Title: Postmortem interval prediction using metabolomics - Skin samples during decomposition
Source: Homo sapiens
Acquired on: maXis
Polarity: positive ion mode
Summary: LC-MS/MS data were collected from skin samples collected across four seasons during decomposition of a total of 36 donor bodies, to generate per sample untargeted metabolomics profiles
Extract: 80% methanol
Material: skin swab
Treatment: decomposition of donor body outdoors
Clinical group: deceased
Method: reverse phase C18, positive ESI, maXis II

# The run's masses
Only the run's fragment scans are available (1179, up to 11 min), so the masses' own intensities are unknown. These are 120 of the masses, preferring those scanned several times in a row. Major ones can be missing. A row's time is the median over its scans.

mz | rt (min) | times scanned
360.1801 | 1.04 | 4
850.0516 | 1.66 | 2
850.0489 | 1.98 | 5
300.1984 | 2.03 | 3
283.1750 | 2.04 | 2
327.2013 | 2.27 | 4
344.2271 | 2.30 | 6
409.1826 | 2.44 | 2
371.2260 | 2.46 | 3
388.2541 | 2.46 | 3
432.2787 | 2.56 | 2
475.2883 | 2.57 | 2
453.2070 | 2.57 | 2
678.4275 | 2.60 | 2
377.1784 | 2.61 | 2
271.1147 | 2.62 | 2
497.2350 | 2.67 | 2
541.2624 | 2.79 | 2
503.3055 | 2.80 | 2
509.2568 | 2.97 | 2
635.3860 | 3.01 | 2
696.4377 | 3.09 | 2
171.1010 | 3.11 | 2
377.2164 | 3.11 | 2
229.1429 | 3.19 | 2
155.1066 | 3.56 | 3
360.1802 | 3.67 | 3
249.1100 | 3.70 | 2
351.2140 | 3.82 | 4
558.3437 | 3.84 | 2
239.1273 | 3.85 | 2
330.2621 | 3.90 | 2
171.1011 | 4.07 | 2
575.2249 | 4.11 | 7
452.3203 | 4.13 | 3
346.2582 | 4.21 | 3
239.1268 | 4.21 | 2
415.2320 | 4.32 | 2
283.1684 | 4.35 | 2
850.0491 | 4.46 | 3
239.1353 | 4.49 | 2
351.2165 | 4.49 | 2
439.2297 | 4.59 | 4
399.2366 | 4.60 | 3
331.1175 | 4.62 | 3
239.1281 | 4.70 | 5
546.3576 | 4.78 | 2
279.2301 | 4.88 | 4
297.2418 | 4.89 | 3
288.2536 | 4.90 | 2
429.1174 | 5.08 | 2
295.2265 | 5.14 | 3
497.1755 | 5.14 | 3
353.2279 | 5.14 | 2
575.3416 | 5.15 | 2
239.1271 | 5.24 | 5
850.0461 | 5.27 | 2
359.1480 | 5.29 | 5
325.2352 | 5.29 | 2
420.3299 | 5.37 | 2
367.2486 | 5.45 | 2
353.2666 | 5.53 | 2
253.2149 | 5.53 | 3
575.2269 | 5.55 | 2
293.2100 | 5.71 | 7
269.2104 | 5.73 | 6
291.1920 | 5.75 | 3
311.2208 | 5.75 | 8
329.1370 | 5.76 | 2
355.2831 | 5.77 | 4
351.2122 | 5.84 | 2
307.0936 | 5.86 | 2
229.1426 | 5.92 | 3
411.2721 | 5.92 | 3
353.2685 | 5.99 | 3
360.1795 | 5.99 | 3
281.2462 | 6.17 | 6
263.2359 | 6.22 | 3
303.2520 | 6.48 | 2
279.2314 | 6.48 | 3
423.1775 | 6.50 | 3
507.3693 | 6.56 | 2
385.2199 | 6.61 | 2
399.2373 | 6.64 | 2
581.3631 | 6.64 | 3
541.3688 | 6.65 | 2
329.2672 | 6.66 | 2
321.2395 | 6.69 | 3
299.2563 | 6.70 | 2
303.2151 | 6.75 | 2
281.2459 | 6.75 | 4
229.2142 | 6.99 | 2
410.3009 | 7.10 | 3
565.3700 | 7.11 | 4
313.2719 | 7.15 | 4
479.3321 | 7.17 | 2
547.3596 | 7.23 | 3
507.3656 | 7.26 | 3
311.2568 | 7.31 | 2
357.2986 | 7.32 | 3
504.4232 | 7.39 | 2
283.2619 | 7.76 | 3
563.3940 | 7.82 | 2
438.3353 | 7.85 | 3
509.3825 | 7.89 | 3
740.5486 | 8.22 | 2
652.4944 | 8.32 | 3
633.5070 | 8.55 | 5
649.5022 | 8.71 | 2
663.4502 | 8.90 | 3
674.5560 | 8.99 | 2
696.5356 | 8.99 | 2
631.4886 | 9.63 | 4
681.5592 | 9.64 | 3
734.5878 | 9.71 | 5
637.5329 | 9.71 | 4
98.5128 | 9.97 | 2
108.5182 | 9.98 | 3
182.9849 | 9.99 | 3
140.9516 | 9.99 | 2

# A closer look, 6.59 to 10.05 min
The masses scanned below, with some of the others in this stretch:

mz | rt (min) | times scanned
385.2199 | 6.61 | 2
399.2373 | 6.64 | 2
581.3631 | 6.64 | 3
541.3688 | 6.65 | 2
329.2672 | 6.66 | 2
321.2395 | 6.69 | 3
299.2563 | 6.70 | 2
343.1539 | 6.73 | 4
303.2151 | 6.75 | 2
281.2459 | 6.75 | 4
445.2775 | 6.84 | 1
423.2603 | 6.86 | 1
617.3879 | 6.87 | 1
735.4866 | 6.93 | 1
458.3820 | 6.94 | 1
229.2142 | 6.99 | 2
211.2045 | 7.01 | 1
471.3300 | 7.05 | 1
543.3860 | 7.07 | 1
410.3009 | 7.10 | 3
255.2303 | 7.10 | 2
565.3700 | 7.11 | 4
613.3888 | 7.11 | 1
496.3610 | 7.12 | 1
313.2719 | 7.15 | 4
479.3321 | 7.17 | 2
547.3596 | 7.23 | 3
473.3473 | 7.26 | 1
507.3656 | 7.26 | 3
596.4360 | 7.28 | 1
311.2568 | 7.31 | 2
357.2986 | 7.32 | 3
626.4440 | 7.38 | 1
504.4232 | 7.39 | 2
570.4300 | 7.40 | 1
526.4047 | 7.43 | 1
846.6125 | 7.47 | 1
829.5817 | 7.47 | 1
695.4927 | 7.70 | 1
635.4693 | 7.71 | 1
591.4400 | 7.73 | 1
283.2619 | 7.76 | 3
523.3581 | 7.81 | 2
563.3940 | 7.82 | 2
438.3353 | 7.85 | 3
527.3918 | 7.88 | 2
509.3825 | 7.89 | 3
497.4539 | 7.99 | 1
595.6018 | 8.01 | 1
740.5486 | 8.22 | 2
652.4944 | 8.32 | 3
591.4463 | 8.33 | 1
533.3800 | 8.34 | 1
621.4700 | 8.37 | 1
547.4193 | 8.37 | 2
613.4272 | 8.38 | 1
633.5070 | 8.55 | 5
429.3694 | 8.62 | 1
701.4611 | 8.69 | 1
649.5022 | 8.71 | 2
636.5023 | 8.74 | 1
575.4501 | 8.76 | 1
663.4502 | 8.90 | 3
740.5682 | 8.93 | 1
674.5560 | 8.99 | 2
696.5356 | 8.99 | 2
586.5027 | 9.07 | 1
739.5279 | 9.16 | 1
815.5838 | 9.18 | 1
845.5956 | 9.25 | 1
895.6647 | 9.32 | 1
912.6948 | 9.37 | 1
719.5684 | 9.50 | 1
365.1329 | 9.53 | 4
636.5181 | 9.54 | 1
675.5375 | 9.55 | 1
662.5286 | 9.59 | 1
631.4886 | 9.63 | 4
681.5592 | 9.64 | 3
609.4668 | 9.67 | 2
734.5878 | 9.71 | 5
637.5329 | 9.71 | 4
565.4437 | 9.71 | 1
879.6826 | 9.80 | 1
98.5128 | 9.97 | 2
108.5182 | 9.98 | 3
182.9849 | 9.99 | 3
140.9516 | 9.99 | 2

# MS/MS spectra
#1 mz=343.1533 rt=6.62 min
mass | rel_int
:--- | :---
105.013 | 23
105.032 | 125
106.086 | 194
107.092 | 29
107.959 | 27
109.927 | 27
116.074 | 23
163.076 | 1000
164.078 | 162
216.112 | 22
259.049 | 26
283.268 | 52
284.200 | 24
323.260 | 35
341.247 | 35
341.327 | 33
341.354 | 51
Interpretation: Likely Di(propylene glycol) dibenzoate, CC(COCC(C)OC(=O)c1ccccc1)OC(=O)c1ccccc1 or a close isomer (C20H22O5, [M+H]+). Likely class: Benzene and substituted derivatives. A better scan would help confirm this.
Possible structures for C20H22O5 [M+H]+ (probability):
- Di(propylene glycol) dibenzoate, CC(COCC(C)OC(=O)c1ccccc1)OC(=O)c1ccccc1 (0.39)
- 2-(2-benzoyloxypropoxy)propyl benzoate, CC(COC(=O)c1ccccc1)OCC(C)OC(=O)c1ccccc1 (0.09)
- 3-(3-benzoyloxypropoxy)propyl benzoate, O=C(OCCCOCCCOC(=O)c1ccccc1)c1ccccc1 (0.08)
- 2-(1-benzoyloxypropan-2-yloxy)propyl benzoate, CC(COC(=O)c1ccccc1)OC(C)COC(=O)c1ccccc1 (0.07)
- none of these (0.37)
Peaks:
- 163.076 C10H11O2+

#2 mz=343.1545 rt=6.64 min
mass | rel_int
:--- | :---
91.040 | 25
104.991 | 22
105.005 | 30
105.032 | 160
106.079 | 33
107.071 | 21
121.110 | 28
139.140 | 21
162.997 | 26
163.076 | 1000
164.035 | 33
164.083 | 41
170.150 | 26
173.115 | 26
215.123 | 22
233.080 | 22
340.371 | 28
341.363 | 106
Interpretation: [M+H]+ of C20H22O5; best candidate, uncertain: Di(propylene glycol) dibenzoate, CC(COCC(C)OC(=O)c1ccccc1)OC(=O)c1ccccc1. Likely class: Benzene and substituted derivatives. A better scan would help confirm this.
Possible structures for C20H22O5 [M+H]+ (probability):
- Di(propylene glycol) dibenzoate, CC(COCC(C)OC(=O)c1ccccc1)OC(=O)c1ccccc1 (0.57)
- 2-(2-benzoyloxypropoxy)propyl benzoate, CC(COC(=O)c1ccccc1)OCC(C)OC(=O)c1ccccc1 (0.10)
- 3-(3-benzoyloxypropoxy)propyl benzoate, O=C(OCCCOCCCOC(=O)c1ccccc1)c1ccccc1 (0.09)
- 2-(1-benzoyloxypropan-2-yloxy)propyl benzoate, CC(COC(=O)c1ccccc1)OC(C)COC(=O)c1ccccc1 (0.08)
- none of these (0.16)
Peaks:
- 105.032 C7H5O+
- 163.076 C10H11O2+

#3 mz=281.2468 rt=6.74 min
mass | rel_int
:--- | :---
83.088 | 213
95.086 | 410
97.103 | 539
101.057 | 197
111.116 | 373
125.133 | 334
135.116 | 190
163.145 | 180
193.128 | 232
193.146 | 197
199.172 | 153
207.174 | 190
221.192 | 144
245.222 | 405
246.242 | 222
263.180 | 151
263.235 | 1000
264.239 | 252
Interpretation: Tentatively the lipid FA 18:2 (C18H32O2, [M+H]+).

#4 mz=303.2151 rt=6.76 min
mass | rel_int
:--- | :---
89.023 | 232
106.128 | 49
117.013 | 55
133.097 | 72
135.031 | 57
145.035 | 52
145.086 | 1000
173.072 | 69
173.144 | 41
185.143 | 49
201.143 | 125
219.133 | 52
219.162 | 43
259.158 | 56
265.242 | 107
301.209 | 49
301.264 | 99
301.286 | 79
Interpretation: Likely formula C16H30O5 ([M+H]+, ion C16H31O5+). Likely class: Fatty Acyls. A better scan would help confirm this.
Possible structures for C16H30O5 [M+H]+ (probability):
- dibutyl 2-butoxybutanedioate, CCCCOC(=O)CC(OCCCC)C(=O)OCCCC (0.45)
- bis(2-methylpropyl) 2-(2-methylpropoxy)butanedioate, CC(C)COC(=O)CC(OCC(C)C)C(=O)OCC(C)C (0.13)
- none of these (0.42)
Peaks:
- 89.023 C3H5O3+
- 145.086 C7H13O3+

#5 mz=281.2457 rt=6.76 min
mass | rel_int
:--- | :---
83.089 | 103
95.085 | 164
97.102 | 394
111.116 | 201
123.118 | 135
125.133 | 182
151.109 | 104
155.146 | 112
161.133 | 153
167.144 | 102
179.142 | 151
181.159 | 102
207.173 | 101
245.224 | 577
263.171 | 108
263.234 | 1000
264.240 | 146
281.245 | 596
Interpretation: The ion is C18H33O2+. A better scan would help confirm this.

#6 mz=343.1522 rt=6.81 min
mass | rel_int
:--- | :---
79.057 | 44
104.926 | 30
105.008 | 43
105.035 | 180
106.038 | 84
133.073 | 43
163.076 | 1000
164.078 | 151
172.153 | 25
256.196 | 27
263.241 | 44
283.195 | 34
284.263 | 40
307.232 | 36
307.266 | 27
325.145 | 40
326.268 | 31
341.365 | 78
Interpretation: [M+H]+ of C20H22O5; best candidate, uncertain: Di(propylene glycol) dibenzoate, CC(COCC(C)OC(=O)c1ccccc1)OC(=O)c1ccccc1. A better scan would help confirm this.
Possible structures for C20H22O5 [M+H]+ (probability):
- Di(propylene glycol) dibenzoate, CC(COCC(C)OC(=O)c1ccccc1)OC(=O)c1ccccc1 (0.57)
- 2-(2-benzoyloxypropoxy)propyl benzoate, CC(COC(=O)c1ccccc1)OCC(C)OC(=O)c1ccccc1 (0.05)
- 3-(2-benzoyloxypropoxy)propyl benzoate, CC(COCCCOC(=O)c1ccccc1)OC(=O)c1ccccc1 (0.03)
- none of these (0.35)
Peaks:
- 163.076 C10H11O2+
- 325.145 C20H21O4+ (loss of H2O)

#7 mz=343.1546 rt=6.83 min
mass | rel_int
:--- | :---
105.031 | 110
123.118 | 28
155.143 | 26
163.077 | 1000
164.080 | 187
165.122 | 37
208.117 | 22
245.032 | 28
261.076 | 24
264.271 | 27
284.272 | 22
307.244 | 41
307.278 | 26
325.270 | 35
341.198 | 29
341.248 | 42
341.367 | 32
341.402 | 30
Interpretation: [M+H]+ of C20H22O5, probably Di(propylene glycol) dibenzoate, CC(COCC(C)OC(=O)c1ccccc1)OC(=O)c1ccccc1. A better scan would help confirm this.
Possible structures for C20H22O5 [M+H]+ (probability):
- Di(propylene glycol) dibenzoate, CC(COCC(C)OC(=O)c1ccccc1)OC(=O)c1ccccc1 (0.76)
- none of these (0.24)
Peaks:
- 163.077 C10H11O2+

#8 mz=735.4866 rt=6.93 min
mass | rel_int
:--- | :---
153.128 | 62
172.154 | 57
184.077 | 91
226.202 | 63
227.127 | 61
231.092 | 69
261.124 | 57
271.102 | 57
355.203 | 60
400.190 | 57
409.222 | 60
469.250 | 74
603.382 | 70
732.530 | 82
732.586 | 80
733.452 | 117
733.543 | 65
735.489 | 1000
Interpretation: The ion is C36H72NaO13+. This ion alone may not settle the call.

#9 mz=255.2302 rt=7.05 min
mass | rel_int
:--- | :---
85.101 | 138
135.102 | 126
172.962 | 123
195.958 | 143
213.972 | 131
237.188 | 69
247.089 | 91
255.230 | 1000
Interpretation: Best ion formula, uncertain: C16H31O2+. A better scan would help confirm this.

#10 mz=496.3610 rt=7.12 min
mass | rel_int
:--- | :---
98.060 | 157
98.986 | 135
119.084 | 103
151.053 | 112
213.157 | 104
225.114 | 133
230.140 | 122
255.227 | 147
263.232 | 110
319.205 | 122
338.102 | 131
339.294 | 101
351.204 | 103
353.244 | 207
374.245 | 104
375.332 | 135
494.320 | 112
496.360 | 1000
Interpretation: Best ion formula, uncertain: C26H51NNaO6+. This ion alone may not settle the call.

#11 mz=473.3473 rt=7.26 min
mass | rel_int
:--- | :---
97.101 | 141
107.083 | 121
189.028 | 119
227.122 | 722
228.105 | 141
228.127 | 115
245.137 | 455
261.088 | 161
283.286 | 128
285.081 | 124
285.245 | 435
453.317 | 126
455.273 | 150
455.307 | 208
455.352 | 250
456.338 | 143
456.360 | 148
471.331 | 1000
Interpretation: Small ions: 97.101 C7H13+. Formula: undetermined. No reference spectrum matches.

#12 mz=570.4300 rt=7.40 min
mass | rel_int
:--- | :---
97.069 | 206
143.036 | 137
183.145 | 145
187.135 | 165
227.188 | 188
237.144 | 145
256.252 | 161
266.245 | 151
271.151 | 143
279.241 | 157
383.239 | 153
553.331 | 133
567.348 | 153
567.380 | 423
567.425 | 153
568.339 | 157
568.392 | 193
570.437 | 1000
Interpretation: Formula: undetermined. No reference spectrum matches.

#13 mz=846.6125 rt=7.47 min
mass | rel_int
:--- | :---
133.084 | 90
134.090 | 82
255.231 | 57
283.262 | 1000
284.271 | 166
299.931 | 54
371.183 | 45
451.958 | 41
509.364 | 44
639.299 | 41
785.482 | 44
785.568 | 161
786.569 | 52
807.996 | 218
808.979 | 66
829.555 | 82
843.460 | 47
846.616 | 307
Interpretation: Tentatively CCCCCCCCCCCCCCCC(=O)OCCOCCOCCOCCOCCOCCOCCOCCOCCOCCOCCOCCOCCO or a related isomer (C42H84O15, [M+NH4]+). A better scan would help confirm this.
Peaks:
- 255.231 C16H31O2+
- 283.262 C18H35O2+
- 509.364 C26H53O9+
- 785.568 C40H81O14+ (loss of C2H7NO)
- 846.616 C42H88NO15+ precursor

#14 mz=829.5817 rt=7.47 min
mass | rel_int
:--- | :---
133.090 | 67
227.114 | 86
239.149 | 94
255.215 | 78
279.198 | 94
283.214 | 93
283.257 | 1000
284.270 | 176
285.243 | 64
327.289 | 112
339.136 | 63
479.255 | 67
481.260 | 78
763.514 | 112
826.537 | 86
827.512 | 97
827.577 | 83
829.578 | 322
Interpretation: Elutes with scan 13, and the two masses fit one molecule, C42H84O15, as [M+NH4]+ there and [M+H]+ here. That would make the ion C42H85O15+.

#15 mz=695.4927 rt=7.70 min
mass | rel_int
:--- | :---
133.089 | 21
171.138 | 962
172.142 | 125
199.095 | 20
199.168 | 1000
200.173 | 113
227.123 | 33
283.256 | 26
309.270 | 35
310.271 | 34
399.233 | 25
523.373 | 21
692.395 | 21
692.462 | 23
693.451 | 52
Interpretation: Best ion formula, uncertain: C36H71O12+. This ion alone may not settle the call.
Peaks:
- 171.138 C10H19O2+
- 199.168 C12H23O2+

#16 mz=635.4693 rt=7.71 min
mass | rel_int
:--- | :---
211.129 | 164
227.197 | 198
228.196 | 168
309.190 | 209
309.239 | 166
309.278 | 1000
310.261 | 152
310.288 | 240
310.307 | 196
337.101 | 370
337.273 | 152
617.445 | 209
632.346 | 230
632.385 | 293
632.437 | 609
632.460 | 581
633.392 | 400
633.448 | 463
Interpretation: The ion is C34H67O10+. A better scan would help confirm this. Some main peaks are unassigned, so the spectrum may be mixed.

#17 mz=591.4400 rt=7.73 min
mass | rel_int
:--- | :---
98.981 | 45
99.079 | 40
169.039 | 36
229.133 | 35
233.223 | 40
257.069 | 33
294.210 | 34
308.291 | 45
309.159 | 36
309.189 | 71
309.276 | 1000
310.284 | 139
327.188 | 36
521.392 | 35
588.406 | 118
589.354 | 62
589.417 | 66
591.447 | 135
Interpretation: Likely formula C32H62O9 ([M+H]+, ion C32H63O9+). A better scan would help confirm this.
Possible structures for C32H62O9 [M+H]+ (probability):
- CCCCCCCCC=CCCCCCCCC(=O)OCCOCCOCCOCCOCCOCCOCCO (in silico) (0.12)
- none of these (0.88)
Peaks:
- 99.079 C6H11O+
- 309.189 C14H29O7+
- 309.276 C20H37O2+
- 591.447 C32H63O9+ precursor

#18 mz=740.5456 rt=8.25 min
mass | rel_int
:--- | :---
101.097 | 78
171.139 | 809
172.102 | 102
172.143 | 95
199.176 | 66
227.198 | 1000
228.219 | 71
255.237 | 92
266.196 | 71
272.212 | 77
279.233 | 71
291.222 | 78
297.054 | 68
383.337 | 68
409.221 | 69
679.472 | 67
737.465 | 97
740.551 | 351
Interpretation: The ion is C38H78NO12+. A better scan would help confirm this.

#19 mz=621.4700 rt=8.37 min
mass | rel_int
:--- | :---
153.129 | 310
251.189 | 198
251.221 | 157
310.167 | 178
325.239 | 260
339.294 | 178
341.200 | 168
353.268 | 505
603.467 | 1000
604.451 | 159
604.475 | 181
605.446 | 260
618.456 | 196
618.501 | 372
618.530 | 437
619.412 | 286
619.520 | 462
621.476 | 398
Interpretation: Small ions: 153.129 C10H17O+. Formula: undetermined. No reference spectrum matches.

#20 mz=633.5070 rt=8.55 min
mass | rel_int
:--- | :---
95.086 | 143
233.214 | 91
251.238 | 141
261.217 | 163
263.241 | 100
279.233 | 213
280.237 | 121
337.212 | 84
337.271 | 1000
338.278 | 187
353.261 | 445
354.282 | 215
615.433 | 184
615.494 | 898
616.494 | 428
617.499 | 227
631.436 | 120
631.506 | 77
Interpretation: Best ion formula, uncertain: C39H69O6+.
Peaks:
- 95.086 C7H11+
- 233.214 C13H29O3+
- 251.238 C17H31O+
- 279.233 C18H31O2+
- 337.271 C21H37O3+
- 615.494 C39H67O5+ (loss of H2O)

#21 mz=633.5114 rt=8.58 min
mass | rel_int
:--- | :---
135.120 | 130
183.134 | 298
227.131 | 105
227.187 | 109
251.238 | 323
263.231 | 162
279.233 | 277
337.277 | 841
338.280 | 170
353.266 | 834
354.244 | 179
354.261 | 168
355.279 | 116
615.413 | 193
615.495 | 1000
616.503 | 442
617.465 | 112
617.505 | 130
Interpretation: Best ion formula, uncertain: C39H69O6+. A better scan would help confirm this.
Peaks:
- 251.238 C17H31O+
- 279.233 C18H31O2+
- 337.277 C21H37O3+
- 353.266 C21H37O4+
- 615.495 C39H67O5+ (loss of H2O)

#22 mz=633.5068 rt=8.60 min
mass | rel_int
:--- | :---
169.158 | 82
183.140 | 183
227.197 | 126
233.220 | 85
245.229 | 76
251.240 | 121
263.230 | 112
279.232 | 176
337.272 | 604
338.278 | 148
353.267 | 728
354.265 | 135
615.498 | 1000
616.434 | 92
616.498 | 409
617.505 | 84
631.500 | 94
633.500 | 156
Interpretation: Likely formula C39H68O6 ([M+H]+, ion C39H69O6+).
Peaks:
- 169.158 C11H21O+
- 183.140 C11H19O2+
- 245.229 C18H29+
- 279.232 C18H31O2+
- 337.272 C21H37O3+
- 353.267 C21H37O4+
- 615.498 C39H67O5+ (loss of H2O)

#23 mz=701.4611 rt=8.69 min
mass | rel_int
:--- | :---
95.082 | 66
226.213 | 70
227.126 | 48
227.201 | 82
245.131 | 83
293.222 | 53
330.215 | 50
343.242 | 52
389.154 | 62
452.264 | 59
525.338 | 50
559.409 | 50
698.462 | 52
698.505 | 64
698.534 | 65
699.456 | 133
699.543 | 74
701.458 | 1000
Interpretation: The ion is C36H70KO10+. This ion alone may not settle the call.

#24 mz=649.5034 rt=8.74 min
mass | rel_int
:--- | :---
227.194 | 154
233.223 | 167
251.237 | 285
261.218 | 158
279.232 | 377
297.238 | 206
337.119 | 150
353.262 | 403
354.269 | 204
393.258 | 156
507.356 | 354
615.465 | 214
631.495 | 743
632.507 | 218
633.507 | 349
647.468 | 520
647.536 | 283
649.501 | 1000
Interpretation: Precursor loses H2O to 631.495. Formula: undetermined. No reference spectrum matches.

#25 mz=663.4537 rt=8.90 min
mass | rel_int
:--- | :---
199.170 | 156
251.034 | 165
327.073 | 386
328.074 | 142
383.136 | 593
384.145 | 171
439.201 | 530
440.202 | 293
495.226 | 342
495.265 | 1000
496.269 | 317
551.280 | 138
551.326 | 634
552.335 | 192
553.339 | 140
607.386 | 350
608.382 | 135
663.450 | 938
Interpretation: [M+H]+ of C42H63O4P, probably Tris(2,4-di-tert-butylphenyl)phosphate, CC(C)(C)c1ccc(OP(=O)(Oc2ccc(C(C)(C)C)cc2C(C)(C)C)Oc2ccc(C(C)(C)C)cc2C(C)(C)C)c(C(C)(C)C)c1. Likely class: Organic phosphoric acids and derivatives.
Possible structures for C42H63O4P [M+H]+ (probability):
- Tris(2,4-di-tert-butylphenyl)phosphate, CC(C)(C)c1ccc(OP(=O)(Oc2ccc(C(C)(C)C)cc2C(C)(C)C)Oc2ccc(C(C)(C)C)cc2C(C)(C)C)c(C(C)(C)C)c1 (0.81)
- none of these (0.19)
Peaks:
- 439.201 C26H32O4P+
- 495.265 C30H40O4P+
- 551.326 C34H48O4P+
- 553.339 C34H50O4P+
- 607.386 C38H56O4P+ (loss of C4H8)
- 663.450 C42H64O4P+ precursor

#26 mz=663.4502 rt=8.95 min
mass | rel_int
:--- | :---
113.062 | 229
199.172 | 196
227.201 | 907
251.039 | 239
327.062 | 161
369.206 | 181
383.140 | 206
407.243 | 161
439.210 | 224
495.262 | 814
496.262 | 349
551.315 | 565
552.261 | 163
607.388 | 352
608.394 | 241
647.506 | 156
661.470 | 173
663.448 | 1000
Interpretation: The ion is C42H64O4P+. A better scan would help confirm this.

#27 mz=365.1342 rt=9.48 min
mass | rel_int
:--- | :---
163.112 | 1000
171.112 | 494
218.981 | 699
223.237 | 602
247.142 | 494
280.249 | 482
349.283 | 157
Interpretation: Best ion formula, uncertain: C20H22NaO5+. This ion alone may not settle the call.

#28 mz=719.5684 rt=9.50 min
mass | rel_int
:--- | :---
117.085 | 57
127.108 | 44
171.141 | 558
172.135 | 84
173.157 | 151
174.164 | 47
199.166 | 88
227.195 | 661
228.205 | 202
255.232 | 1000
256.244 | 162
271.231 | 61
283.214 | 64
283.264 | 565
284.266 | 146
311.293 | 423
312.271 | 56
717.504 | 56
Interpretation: Best ion formula, uncertain: C40H79O10+. This ion alone may not settle the call.
Peaks:
- 255.232 C16H31O2+
- 283.264 C18H35O2+
- 311.293 C20H39O2+

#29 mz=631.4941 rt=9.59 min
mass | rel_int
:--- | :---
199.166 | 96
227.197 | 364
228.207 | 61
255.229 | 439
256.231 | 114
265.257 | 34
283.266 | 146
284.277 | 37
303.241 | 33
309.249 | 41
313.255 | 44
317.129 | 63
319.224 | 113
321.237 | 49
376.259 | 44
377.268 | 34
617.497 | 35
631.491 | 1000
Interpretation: Best ion formula, uncertain: C37H68NaO6+.
Peaks:
- 255.229 C16H31O2+
- 283.266 C18H35O2+
- 313.255 C22H33O+
- 321.237 C18H34NaO3+
- 631.491 C37H68NaO6+ precursor

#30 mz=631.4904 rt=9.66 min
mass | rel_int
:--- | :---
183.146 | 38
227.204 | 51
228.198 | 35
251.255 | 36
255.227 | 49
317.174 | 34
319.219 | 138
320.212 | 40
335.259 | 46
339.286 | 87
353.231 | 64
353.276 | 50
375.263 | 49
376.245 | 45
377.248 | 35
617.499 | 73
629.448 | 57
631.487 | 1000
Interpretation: Best ion formula, uncertain: C37H68NaO6+. This ion alone may not settle the call.

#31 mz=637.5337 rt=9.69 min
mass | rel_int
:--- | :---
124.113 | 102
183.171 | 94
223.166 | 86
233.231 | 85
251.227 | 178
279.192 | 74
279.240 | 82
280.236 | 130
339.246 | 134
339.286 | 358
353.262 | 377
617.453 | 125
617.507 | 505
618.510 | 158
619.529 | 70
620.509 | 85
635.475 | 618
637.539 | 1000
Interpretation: Precursor loses NH3 to 620.509, H2O to 619.529. Small ions: 124.113 C8H14N+. Formula: undetermined. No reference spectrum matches.

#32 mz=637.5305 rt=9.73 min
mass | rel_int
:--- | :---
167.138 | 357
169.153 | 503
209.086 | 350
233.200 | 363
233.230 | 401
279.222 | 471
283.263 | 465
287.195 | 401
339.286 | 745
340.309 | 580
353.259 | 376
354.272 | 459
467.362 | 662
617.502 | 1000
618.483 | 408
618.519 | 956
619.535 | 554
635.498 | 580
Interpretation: Best ion formula, uncertain: C39H71O6+. What was isolated is the M+2 isotope of that ion.

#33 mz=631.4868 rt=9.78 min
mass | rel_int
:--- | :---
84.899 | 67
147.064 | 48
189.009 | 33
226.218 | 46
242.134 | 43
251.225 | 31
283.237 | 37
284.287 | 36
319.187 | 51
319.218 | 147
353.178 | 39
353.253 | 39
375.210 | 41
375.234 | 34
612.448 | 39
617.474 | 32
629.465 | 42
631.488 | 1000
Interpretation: Best ion formula, uncertain: C37H68NaO6+. This ion alone may not settle the call.

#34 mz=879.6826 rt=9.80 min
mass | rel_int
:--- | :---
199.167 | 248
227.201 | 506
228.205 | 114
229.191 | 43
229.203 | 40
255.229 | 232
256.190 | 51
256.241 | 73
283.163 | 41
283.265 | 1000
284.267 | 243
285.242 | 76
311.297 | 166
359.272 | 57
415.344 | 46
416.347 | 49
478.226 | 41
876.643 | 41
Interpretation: Best ion formula, uncertain: C48H95O13+. This ion alone may not settle the call.
Peaks:
- 227.201 C14H27O2+
- 255.229 C16H31O2+
- 283.265 C18H35O2+
- 285.242 C17H33O3+
- 311.297 C20H39O2+
- 359.272 C27H35+
- 415.344 C24H47O5+

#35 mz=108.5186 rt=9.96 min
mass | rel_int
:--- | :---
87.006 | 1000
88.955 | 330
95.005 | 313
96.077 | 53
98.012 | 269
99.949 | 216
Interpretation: Reads as inorganic or metal-containing ion. A better scan would help confirm this.

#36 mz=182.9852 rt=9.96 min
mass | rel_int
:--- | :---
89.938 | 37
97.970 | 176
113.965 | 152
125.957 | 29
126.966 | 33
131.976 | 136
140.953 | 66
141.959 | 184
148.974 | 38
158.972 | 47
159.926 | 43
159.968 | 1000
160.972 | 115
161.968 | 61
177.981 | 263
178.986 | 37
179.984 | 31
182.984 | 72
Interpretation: Reads as inorganic or metal-containing ion.

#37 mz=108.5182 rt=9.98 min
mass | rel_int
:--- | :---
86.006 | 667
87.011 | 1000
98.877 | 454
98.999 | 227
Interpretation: Reads as inorganic or metal-containing ion. A better scan would help confirm this.

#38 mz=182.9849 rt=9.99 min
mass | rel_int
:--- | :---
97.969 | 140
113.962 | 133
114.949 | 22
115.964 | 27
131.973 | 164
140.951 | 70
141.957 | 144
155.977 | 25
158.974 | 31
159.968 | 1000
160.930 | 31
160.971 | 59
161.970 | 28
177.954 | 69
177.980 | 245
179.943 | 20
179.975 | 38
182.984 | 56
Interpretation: Reads as inorganic or metal-containing ion.

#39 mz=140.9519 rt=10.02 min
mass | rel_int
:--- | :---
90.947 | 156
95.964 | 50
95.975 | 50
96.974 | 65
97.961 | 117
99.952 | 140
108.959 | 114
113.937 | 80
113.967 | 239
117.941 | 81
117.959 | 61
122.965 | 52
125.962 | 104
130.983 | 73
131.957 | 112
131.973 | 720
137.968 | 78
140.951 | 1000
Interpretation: Reads as inorganic or metal-containing ion. A better scan would help confirm this.

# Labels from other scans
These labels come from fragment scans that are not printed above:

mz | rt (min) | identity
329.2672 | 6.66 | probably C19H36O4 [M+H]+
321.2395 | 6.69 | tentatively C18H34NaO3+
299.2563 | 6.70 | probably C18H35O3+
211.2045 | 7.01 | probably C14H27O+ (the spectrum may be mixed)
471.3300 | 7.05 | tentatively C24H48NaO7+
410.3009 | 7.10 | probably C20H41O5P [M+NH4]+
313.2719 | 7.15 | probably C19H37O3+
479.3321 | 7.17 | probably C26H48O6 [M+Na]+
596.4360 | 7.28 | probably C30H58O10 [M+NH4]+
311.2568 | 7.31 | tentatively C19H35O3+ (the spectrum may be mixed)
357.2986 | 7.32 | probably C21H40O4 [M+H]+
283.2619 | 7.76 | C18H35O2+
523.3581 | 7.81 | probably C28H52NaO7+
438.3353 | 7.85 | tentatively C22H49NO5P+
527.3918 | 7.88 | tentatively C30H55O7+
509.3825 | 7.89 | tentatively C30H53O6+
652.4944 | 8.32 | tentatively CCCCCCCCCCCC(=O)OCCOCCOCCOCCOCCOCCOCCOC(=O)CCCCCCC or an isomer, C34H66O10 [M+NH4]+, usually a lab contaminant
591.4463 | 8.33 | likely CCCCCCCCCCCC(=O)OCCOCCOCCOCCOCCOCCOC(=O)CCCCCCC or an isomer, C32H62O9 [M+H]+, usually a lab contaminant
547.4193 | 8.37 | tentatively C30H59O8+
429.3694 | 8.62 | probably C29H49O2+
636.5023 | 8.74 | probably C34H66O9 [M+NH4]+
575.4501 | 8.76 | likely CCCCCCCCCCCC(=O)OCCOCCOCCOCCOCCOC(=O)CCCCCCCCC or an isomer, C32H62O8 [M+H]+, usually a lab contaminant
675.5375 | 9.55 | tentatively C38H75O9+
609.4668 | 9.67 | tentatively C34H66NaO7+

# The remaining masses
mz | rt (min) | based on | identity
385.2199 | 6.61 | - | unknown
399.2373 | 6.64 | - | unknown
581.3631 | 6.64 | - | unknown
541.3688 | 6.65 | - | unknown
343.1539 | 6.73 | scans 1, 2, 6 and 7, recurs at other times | likely Di(propylene glycol) dibenzoate or an isomer, C20H22O5 [M+H]+, usually a lab contaminant (perhaps background, or a peak's tail)
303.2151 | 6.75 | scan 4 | probably C16H30O5 [M+H]+
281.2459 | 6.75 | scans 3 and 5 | tentatively FA 18:2, C18H32O2 [M+H]+
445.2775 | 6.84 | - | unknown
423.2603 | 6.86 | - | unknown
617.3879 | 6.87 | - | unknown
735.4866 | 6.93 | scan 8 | probably C36H72NaO13+
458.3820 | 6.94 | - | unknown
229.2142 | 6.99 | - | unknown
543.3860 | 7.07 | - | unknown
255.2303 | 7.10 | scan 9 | tentatively C16H31O2+
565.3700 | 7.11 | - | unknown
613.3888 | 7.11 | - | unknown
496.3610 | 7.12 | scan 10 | tentatively C26H51NNaO6+
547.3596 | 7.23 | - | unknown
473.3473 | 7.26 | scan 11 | unknown
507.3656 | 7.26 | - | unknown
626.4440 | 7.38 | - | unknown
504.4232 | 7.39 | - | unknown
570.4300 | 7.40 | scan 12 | unknown
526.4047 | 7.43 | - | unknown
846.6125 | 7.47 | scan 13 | tentatively CCCCCCCCCCCCCCCC(=O)OCCOCCOCCOCCOCCOCCOCCOCCOCCOCCOCCOCCOCCO or an isomer, C42H84O15 [M+NH4]+, usually a lab contaminant
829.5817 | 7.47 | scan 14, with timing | probably [M+H]+ of the molecule that gives 846.6125 (C42H84O15), usually a lab contaminant
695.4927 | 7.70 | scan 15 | tentatively C36H71O12+
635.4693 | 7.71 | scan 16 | probably C34H67O10+ (the spectrum may be mixed)
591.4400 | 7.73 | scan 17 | probably C32H62O9 [M+H]+
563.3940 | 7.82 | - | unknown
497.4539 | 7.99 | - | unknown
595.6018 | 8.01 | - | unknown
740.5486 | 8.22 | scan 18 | probably C38H78NO12+
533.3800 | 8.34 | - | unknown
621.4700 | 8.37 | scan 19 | unknown
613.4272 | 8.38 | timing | probably [M+Na]+ of the molecule that gives 591.4463 (C32H62O9), usually a lab contaminant
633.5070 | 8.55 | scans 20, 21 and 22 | probably C39H68O6 [M+H]+
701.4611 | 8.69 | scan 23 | probably C36H70KO10+
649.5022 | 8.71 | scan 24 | unknown
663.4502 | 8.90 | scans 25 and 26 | likely Tris(2,4-di-tert-butylphenyl)phosphate, C42H63O4P [M+H]+, usually a lab contaminant
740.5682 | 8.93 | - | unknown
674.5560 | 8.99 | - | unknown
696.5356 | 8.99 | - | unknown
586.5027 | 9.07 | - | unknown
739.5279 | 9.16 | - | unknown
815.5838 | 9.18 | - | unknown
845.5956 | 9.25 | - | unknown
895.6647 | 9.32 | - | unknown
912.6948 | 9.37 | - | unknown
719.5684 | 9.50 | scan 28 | tentatively C40H79O10+
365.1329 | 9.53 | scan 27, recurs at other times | tentatively C20H22NaO5+ (perhaps background, or a peak's tail)
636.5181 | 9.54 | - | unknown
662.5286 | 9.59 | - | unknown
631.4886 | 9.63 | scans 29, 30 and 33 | tentatively C37H68NaO6+
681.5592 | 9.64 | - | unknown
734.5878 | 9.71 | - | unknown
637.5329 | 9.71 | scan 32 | perhaps an isotope peak of C39H71O6+
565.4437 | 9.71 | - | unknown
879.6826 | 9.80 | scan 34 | tentatively C48H95O13+
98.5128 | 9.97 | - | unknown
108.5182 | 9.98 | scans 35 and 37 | probably an inorganic or metal-containing ion
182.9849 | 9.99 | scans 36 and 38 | probably an inorganic or metal-containing ion
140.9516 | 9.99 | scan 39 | probably an inorganic or metal-containing ion

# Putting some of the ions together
- At 7.47 min, 2 masses probably come from one molecule, tentatively CCCCCCCCCCCCCCCC(=O)OCCOCCOCCOCCOCCOCCOCCOCCOCCOCCOCCOCCOCCO or an isomer (C42H84O15), usually a lab contaminant: 846.6125 [M+NH4]+ and 829.5817 [M+H]+.
- At 8.33 min, 2 masses probably come from one molecule, likely CCCCCCCCCCCC(=O)OCCOCCOCCOCCOCCOCCOC(=O)CCCCCCC or an isomer (C32H62O9), usually a lab contaminant: 591.4463 [M+H]+ and 613.4272 [M+Na]+.